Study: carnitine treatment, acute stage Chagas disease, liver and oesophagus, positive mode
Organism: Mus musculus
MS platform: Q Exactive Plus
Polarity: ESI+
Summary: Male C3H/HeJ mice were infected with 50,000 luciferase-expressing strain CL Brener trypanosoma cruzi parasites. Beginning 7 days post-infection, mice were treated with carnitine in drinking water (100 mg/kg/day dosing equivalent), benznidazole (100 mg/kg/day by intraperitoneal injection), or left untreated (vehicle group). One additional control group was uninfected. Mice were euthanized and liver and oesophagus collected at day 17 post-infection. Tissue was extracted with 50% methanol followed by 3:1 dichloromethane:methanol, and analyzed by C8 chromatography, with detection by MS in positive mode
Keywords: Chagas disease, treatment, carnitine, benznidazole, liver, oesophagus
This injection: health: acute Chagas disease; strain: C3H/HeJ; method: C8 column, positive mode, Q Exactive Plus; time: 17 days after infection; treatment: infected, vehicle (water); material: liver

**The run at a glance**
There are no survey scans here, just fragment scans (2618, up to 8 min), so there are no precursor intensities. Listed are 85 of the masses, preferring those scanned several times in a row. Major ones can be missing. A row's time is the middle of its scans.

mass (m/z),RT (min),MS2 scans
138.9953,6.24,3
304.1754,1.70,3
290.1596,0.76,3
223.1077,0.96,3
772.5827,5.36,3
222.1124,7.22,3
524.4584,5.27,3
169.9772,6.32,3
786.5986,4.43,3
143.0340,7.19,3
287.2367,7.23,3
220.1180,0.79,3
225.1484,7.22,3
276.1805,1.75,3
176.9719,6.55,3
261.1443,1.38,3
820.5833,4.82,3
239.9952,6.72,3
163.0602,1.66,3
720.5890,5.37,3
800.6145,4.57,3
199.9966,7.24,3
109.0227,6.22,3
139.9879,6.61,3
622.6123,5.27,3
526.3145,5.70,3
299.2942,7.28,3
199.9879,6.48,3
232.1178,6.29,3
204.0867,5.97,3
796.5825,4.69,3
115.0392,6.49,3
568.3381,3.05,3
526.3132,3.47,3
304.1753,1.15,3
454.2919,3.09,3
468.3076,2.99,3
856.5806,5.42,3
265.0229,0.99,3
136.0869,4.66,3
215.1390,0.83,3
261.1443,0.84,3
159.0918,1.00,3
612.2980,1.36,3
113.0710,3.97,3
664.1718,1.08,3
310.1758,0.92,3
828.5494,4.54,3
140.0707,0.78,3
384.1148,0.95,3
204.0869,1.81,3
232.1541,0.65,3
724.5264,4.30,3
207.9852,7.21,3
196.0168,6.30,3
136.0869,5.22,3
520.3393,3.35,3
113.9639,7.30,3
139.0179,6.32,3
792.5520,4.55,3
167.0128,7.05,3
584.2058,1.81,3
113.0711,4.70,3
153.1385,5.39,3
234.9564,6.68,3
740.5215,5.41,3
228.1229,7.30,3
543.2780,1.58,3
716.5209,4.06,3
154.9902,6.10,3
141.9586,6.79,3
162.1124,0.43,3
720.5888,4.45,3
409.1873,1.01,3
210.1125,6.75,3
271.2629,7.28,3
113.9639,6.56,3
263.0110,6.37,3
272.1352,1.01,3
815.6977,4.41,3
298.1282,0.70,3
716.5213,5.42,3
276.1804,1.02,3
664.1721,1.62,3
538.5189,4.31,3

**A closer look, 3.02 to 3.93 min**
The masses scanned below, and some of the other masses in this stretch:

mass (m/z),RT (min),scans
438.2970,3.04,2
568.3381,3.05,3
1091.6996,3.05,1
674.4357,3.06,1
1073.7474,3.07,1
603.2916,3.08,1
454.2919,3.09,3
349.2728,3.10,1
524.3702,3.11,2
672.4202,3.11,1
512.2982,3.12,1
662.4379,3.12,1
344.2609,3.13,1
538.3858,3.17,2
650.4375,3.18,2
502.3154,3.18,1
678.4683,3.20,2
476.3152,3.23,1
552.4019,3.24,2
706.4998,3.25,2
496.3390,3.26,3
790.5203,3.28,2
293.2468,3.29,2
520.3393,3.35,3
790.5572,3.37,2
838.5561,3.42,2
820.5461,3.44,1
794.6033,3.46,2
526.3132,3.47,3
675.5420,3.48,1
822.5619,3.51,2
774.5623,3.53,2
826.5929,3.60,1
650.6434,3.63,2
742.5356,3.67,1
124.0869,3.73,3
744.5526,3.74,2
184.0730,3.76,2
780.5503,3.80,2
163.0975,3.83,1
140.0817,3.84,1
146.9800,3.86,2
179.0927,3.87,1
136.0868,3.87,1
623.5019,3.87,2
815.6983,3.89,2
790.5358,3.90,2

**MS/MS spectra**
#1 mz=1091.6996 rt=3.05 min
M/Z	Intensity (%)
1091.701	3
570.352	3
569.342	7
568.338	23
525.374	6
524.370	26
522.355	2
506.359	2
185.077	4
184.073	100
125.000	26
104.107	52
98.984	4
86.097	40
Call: Tentatively the lipid LPC 20:3 (C28H52NO7P, [2M+H]+). This ion alone may not settle the call.
Peak formulas, by exact mass:
1091.701: C56H105N2O14P2+ (precursor)
184.073: C5H15NO4P+
125.000: C2H6O4P+
104.107: C5H14NO+
98.984: H4O4P+
86.097: C5H12N+

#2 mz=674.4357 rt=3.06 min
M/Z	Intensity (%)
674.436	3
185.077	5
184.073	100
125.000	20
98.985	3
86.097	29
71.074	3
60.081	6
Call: Ion formula probably C35H65NO9P+. Class: Glycerophospholipids.
Peak formulas, by exact mass:
674.436: C35H65NO9P+ (precursor)
184.073: C5H15NO4P+
125.000: C2H6O4P+
86.097: C5H12N+
60.081: C3H10N+

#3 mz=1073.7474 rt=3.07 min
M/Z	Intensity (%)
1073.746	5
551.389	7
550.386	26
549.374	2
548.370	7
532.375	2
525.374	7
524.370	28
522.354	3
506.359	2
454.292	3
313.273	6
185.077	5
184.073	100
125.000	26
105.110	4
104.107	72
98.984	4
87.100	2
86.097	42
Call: By mass alone: 104.107 C5H14NO+, 86.097 C5H12N+. Possible markers: 104.107 (choline). Formula: undetermined. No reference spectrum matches.

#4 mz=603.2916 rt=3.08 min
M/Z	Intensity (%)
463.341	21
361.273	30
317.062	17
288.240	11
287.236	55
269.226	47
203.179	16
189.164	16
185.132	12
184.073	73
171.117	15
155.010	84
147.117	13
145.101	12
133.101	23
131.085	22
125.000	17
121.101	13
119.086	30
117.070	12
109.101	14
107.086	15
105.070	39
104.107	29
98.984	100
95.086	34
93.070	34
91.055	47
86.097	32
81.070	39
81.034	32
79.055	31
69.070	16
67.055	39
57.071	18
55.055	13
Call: By mass alone: 171.117 C13H15+, 147.117 C11H15+, 145.101 C11H13+, 133.101 C10H13+, 131.085 C10H11+, 121.101 C9H13+, 119.086 C9H11+, 117.070 C9H9+, 109.101 C8H13+, 107.086 C8H11+, 105.070 C8H9+, 104.107 C5H14NO+, 95.086 C7H11+, 93.070 C7H9+, 91.055 C7H7+, 86.097 C5H12N+, 81.070 C6H9+, 81.034 C5H5O+, 79.055 C6H7+, 69.070 C5H9+, 67.055 C5H7+, 57.071 C4H9+, 55.055 C4H7+. Possible markers: 104.107 (choline), 91.055 (benzyl or tropylium). Formula: undetermined. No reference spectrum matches.

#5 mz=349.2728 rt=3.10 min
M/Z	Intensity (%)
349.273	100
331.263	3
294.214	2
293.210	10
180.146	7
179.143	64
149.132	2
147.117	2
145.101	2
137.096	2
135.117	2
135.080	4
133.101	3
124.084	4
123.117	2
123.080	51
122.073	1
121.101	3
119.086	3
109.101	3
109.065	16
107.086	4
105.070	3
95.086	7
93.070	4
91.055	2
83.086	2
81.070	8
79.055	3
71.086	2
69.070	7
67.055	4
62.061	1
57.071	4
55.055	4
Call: [M+H]+ of C22H36O3; a weak lead is 12,15-Epoxy-13,14-dimethyleicosa-10,12,14-trienoic acid, CCCCCc1oc(C=CCCCCCCCCC(=O)O)c(C)c1C or something close to it. Class: Fatty Acyls.
Peak formulas, by exact mass:
349.273: C22H37O3+ (precursor)
331.263: C22H35O2+ (H2O lost)
293.210: C18H29O3+ (C4H8 lost)
179.143: C12H19O+ (C10H18O2 lost)
135.080: C9H11O+
133.101: C10H13+
123.080: C8H11O+
121.101: C9H13+
119.086: C9H11+
109.101: C8H13+
109.065: C7H9O+
107.086: C8H11+
105.070: C8H9+
95.086: C7H11+
93.070: C7H9+
81.070: C6H9+
79.055: C6H7+
69.070: C5H9+
67.055: C5H7+
57.071: C4H9+
55.055: C4H7+

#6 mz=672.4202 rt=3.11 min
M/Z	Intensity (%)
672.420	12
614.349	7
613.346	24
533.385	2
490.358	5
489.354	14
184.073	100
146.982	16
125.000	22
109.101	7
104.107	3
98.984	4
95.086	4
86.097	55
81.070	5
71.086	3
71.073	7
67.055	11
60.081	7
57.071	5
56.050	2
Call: Ion formula probably C33H64NNaO9P+.
Peak formulas, by exact mass:
672.420: C33H64NNaO9P+ (precursor)
613.346: C30H55NaO9P+ (C3H9N lost)
489.354: C28H50NaO5+ (C5H14NO4P lost)
146.982: C2H5NaO4P+
109.101: C8H13+
86.097: C5H12N+
81.070: C6H9+
67.055: C5H7+
60.081: C3H10N+
57.071: C4H9+

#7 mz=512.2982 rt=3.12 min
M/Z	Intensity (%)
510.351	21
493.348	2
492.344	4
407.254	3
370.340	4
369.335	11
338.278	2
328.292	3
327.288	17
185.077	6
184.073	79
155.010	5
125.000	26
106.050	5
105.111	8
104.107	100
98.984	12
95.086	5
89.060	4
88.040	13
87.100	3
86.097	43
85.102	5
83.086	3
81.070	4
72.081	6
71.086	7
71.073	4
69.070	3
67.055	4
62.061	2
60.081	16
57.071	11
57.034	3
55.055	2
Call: Tentatively the lipid LPS 17:0 (C23H46NO9P, [M+H]+).
Peak formulas, by exact mass:
327.288: C20H39O3+ (C3H8NO6P lost)
184.073: C5H15NO4P+
155.010: C3H8O5P+
125.000: C2H6O4P+
106.050: C3H8NO3+
104.107: C5H14NO+
98.984: H4O4P+
95.086: C7H11+
88.040: C3H6NO2+
86.097: C5H12N+
85.102: C6H13+
72.081: C4H10N+
71.086: C5H11+
60.081: C3H10N+
57.071: C4H9+

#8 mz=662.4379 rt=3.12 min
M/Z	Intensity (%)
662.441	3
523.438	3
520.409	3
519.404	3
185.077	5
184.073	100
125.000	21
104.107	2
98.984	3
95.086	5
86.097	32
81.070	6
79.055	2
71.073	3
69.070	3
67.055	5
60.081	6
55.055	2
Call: Probably PS O-28:2, C34H64NO9P, as [M+H]+.
Peak formulas, by exact mass:
662.441: C34H65NO9P+ (precursor)
184.073: C5H15NO4P+
125.000: C2H6O4P+
95.086: C7H11+
86.097: C5H12N+
81.070: C6H9+
67.055: C5H7+
60.081: C3H10N+

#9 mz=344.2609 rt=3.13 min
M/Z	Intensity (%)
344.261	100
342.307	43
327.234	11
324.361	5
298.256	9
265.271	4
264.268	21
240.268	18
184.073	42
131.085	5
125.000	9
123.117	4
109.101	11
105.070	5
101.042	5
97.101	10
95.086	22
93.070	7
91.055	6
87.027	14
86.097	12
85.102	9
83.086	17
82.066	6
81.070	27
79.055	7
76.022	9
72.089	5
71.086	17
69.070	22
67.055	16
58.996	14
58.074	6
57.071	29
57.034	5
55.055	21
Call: Precursor loses CH2O2 to 298.256. By mass alone: 131.085 C10H11+, 123.117 C9H15+, 109.101 C8H13+, 105.070 C8H9+, 97.101 C7H13+, 95.086 C7H11+, 93.070 C7H9+, 91.055 C7H7+, 86.097 C5H12N+, 85.102 C6H13+, 83.086 C6H11+, 82.066 C5H8N+, 81.070 C6H9+, 79.055 C6H7+, 71.086 C5H11+, 69.070 C5H9+, 67.055 C5H7+, 57.071 C4H9+, 57.034 C3H5O+, 55.055 C4H7+. Formula: undetermined. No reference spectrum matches.

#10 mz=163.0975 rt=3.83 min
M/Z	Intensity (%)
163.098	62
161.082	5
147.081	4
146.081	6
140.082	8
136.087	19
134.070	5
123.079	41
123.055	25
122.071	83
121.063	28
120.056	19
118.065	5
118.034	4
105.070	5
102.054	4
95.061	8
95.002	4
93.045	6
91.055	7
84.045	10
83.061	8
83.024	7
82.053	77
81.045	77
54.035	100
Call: The ion is C8H11N4+.
Peak formulas, by exact mass:
163.098: C8H11N4+ (precursor)
136.087: C7H10N3+ (HCN lost)
123.079: C6H9N3+•
122.071: C6H8N3+ (C2H3N lost)
121.063: C6H7N3+•
120.056: C6H6N3+ (C2H5N lost)
95.061: C5H7N2+ (C3H4N2 lost)
93.045: C5H5N2+ (C3H6N2 lost)
83.061: C4H7N2+ (C4H4N2 lost)
81.045: C4H5N2+ (C4H6N2 lost)
54.035: C3H4N+ (C5H7N3 lost)

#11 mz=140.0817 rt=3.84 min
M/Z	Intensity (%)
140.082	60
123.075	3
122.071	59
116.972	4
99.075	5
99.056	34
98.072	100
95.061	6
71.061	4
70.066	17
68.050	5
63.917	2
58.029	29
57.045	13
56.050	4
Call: The ion is C6H10N3O+.
Peak formulas, by exact mass:
140.082: C6H10N3O+ (precursor)
122.071: C6H8N3+ (H2O lost)
99.056: C4H7N2O+ (C2H3N lost)
98.072: C4H8N3+ (C2H2O lost)
95.061: C5H7N2+ (CH3NO lost)
71.061: C3H7N2+ (C3H3NO lost)
70.066: C4H8N+ (C2H2N2O lost)
68.050: C4H6N+ (C2H4N2O lost)
58.029: C2H4NO+ (C4H6N2 lost)
57.045: C2H5N2+ (C4H5NO lost)
56.050: C3H6N+ (C3H4N2O lost)

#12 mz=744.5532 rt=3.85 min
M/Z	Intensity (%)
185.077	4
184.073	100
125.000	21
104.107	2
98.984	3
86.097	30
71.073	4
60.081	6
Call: The ion is C41H79NO8P+. Class: Glycerophospholipids.
Peak formulas, by exact mass:
184.073: C5H15NO4P+
125.000: C2H6O4P+
86.097: C5H12N+
60.081: C3H10N+

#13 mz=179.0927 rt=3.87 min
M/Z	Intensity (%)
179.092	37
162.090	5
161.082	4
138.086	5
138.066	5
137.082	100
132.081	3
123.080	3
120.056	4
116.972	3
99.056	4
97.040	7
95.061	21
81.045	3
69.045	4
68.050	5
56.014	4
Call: The ion is C8H11N4O+.
Peak formulas, by exact mass:
179.092: C8H11N4O+ (precursor)
138.066: C6H8N3O+ (C2H3N lost)
137.082: C6H9N4+ (C2H2O lost)
97.040: C4H5N2O+ (C4H6N2 lost)
95.061: C5H7N2+ (C3H4N2O lost)
68.050: C4H6N+ (C4H5N3O lost)

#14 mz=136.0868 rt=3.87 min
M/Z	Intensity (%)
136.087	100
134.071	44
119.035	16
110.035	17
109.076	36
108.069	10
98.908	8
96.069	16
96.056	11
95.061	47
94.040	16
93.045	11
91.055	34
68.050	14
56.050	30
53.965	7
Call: The ion is C7H10N3+.
Peak formulas, by exact mass:
136.087: C7H10N3+ (precursor)
109.076: C6H9N2+ (HCN lost)
108.069: C6H8N2+•
96.056: C4H6N3+ (C3H4 lost)
95.061: C5H7N2+ (C2H3N lost)
94.040: C4H4N3+ (C3H6 lost)
93.045: C5H5N2+ (C2H5N lost)
68.050: C4H6N+ (C3H4N2 lost)
56.050: C3H6N+ (C4H4N2 lost)

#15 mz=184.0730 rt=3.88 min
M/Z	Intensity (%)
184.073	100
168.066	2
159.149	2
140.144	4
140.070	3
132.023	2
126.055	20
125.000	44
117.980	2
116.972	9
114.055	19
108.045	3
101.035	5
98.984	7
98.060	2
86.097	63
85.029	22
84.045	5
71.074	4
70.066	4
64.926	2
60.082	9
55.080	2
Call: The ion is C5H15NO4P+. Possibly formed in the source.
Peak formulas, by exact mass:
184.073: C5H15NO4P+ (precursor)
125.000: C2H6O4P+ (C3H9N lost)
98.984: H4O4P+ (C5H11N lost)
86.097: C5H12N+ (H3PO4 lost)
84.045: C4H6NO+
70.066: C4H8N+
60.082: C3H10N+ (C2H5O4P lost)

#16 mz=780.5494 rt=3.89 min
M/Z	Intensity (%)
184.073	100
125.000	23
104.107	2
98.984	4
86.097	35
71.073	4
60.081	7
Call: Lipid: PC 36:5 (C44H78NO8P, [M+H]+). Sum composition; the individual chains are not resolved.
Peak formulas, by exact mass:
184.073: C5H15NO4P+
125.000: C2H6O4P+
86.097: C5H12N+
60.081: C3H10N+

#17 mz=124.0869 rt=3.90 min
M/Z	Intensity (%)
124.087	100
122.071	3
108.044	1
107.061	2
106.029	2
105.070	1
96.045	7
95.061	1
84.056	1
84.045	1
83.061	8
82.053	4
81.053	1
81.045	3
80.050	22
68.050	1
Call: The ion is C6H10N3+.
Peak formulas, by exact mass:
124.087: C6H10N3+ (precursor)
107.061: C6H7N2+ (NH3 lost)
83.061: C4H7N2+ (C2H3N lost)
81.045: C4H5N2+ (C2H5N lost)
80.050: C5H6N+ (CH4N2 lost)

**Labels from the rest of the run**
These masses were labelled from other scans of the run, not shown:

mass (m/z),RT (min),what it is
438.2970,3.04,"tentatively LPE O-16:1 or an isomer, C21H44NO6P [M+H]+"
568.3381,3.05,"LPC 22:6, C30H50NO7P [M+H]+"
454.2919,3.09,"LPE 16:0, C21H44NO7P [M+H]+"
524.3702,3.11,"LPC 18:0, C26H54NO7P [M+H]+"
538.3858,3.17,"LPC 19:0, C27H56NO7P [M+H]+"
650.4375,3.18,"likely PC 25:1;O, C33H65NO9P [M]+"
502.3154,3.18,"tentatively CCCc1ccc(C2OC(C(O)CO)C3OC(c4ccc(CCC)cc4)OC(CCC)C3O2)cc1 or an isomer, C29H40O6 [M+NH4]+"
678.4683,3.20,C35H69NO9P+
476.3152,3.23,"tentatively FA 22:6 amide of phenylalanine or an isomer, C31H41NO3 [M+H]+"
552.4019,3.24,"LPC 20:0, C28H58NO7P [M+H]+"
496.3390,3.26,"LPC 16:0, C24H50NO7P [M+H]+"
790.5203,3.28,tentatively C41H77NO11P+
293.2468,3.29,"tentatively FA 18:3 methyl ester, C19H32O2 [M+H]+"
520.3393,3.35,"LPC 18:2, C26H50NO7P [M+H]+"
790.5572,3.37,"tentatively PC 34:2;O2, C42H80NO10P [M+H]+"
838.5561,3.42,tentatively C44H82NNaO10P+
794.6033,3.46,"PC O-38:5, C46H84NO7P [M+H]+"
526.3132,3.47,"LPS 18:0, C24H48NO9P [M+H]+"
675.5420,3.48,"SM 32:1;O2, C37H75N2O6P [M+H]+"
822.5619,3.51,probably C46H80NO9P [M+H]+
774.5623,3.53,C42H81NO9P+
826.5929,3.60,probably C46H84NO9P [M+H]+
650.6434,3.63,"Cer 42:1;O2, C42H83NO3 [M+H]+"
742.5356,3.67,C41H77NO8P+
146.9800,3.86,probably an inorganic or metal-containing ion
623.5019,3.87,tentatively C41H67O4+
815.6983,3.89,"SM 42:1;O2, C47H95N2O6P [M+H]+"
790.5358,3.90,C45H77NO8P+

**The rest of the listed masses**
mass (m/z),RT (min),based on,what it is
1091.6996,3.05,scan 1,"tentatively LPC 20:3, C28H52NO7P [2M+H]+"
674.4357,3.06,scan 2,tentatively C35H65NO9P+
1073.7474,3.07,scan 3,no label
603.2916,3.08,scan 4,no label
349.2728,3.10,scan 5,"tentatively 12,15-Epoxy-13,14-dimethyleicosa-10,12,14-trienoic acid or an isomer, C22H36O3 [M+H]+"
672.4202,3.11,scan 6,tentatively C33H64NNaO9P+
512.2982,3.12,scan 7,"tentatively LPS 17:0, C23H46NO9P [M+H]+"
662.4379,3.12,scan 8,"likely PS O-28:2, C34H64NO9P [M+H]+"
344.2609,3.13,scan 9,no label
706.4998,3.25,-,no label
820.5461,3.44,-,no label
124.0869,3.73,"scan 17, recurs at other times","C6H10N3+ (perhaps background, or a peak's tail)"
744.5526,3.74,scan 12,C41H79NO8P+
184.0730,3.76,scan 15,C5H15NO4P+
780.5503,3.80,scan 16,"PC 36:5, C44H78NO8P [M+H]+"
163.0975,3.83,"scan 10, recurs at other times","C8H11N4+ (perhaps background, or a peak's tail)"
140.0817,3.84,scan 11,C6H10N3O+
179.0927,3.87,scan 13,C8H11N4O+
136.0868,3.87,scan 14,C7H10N3+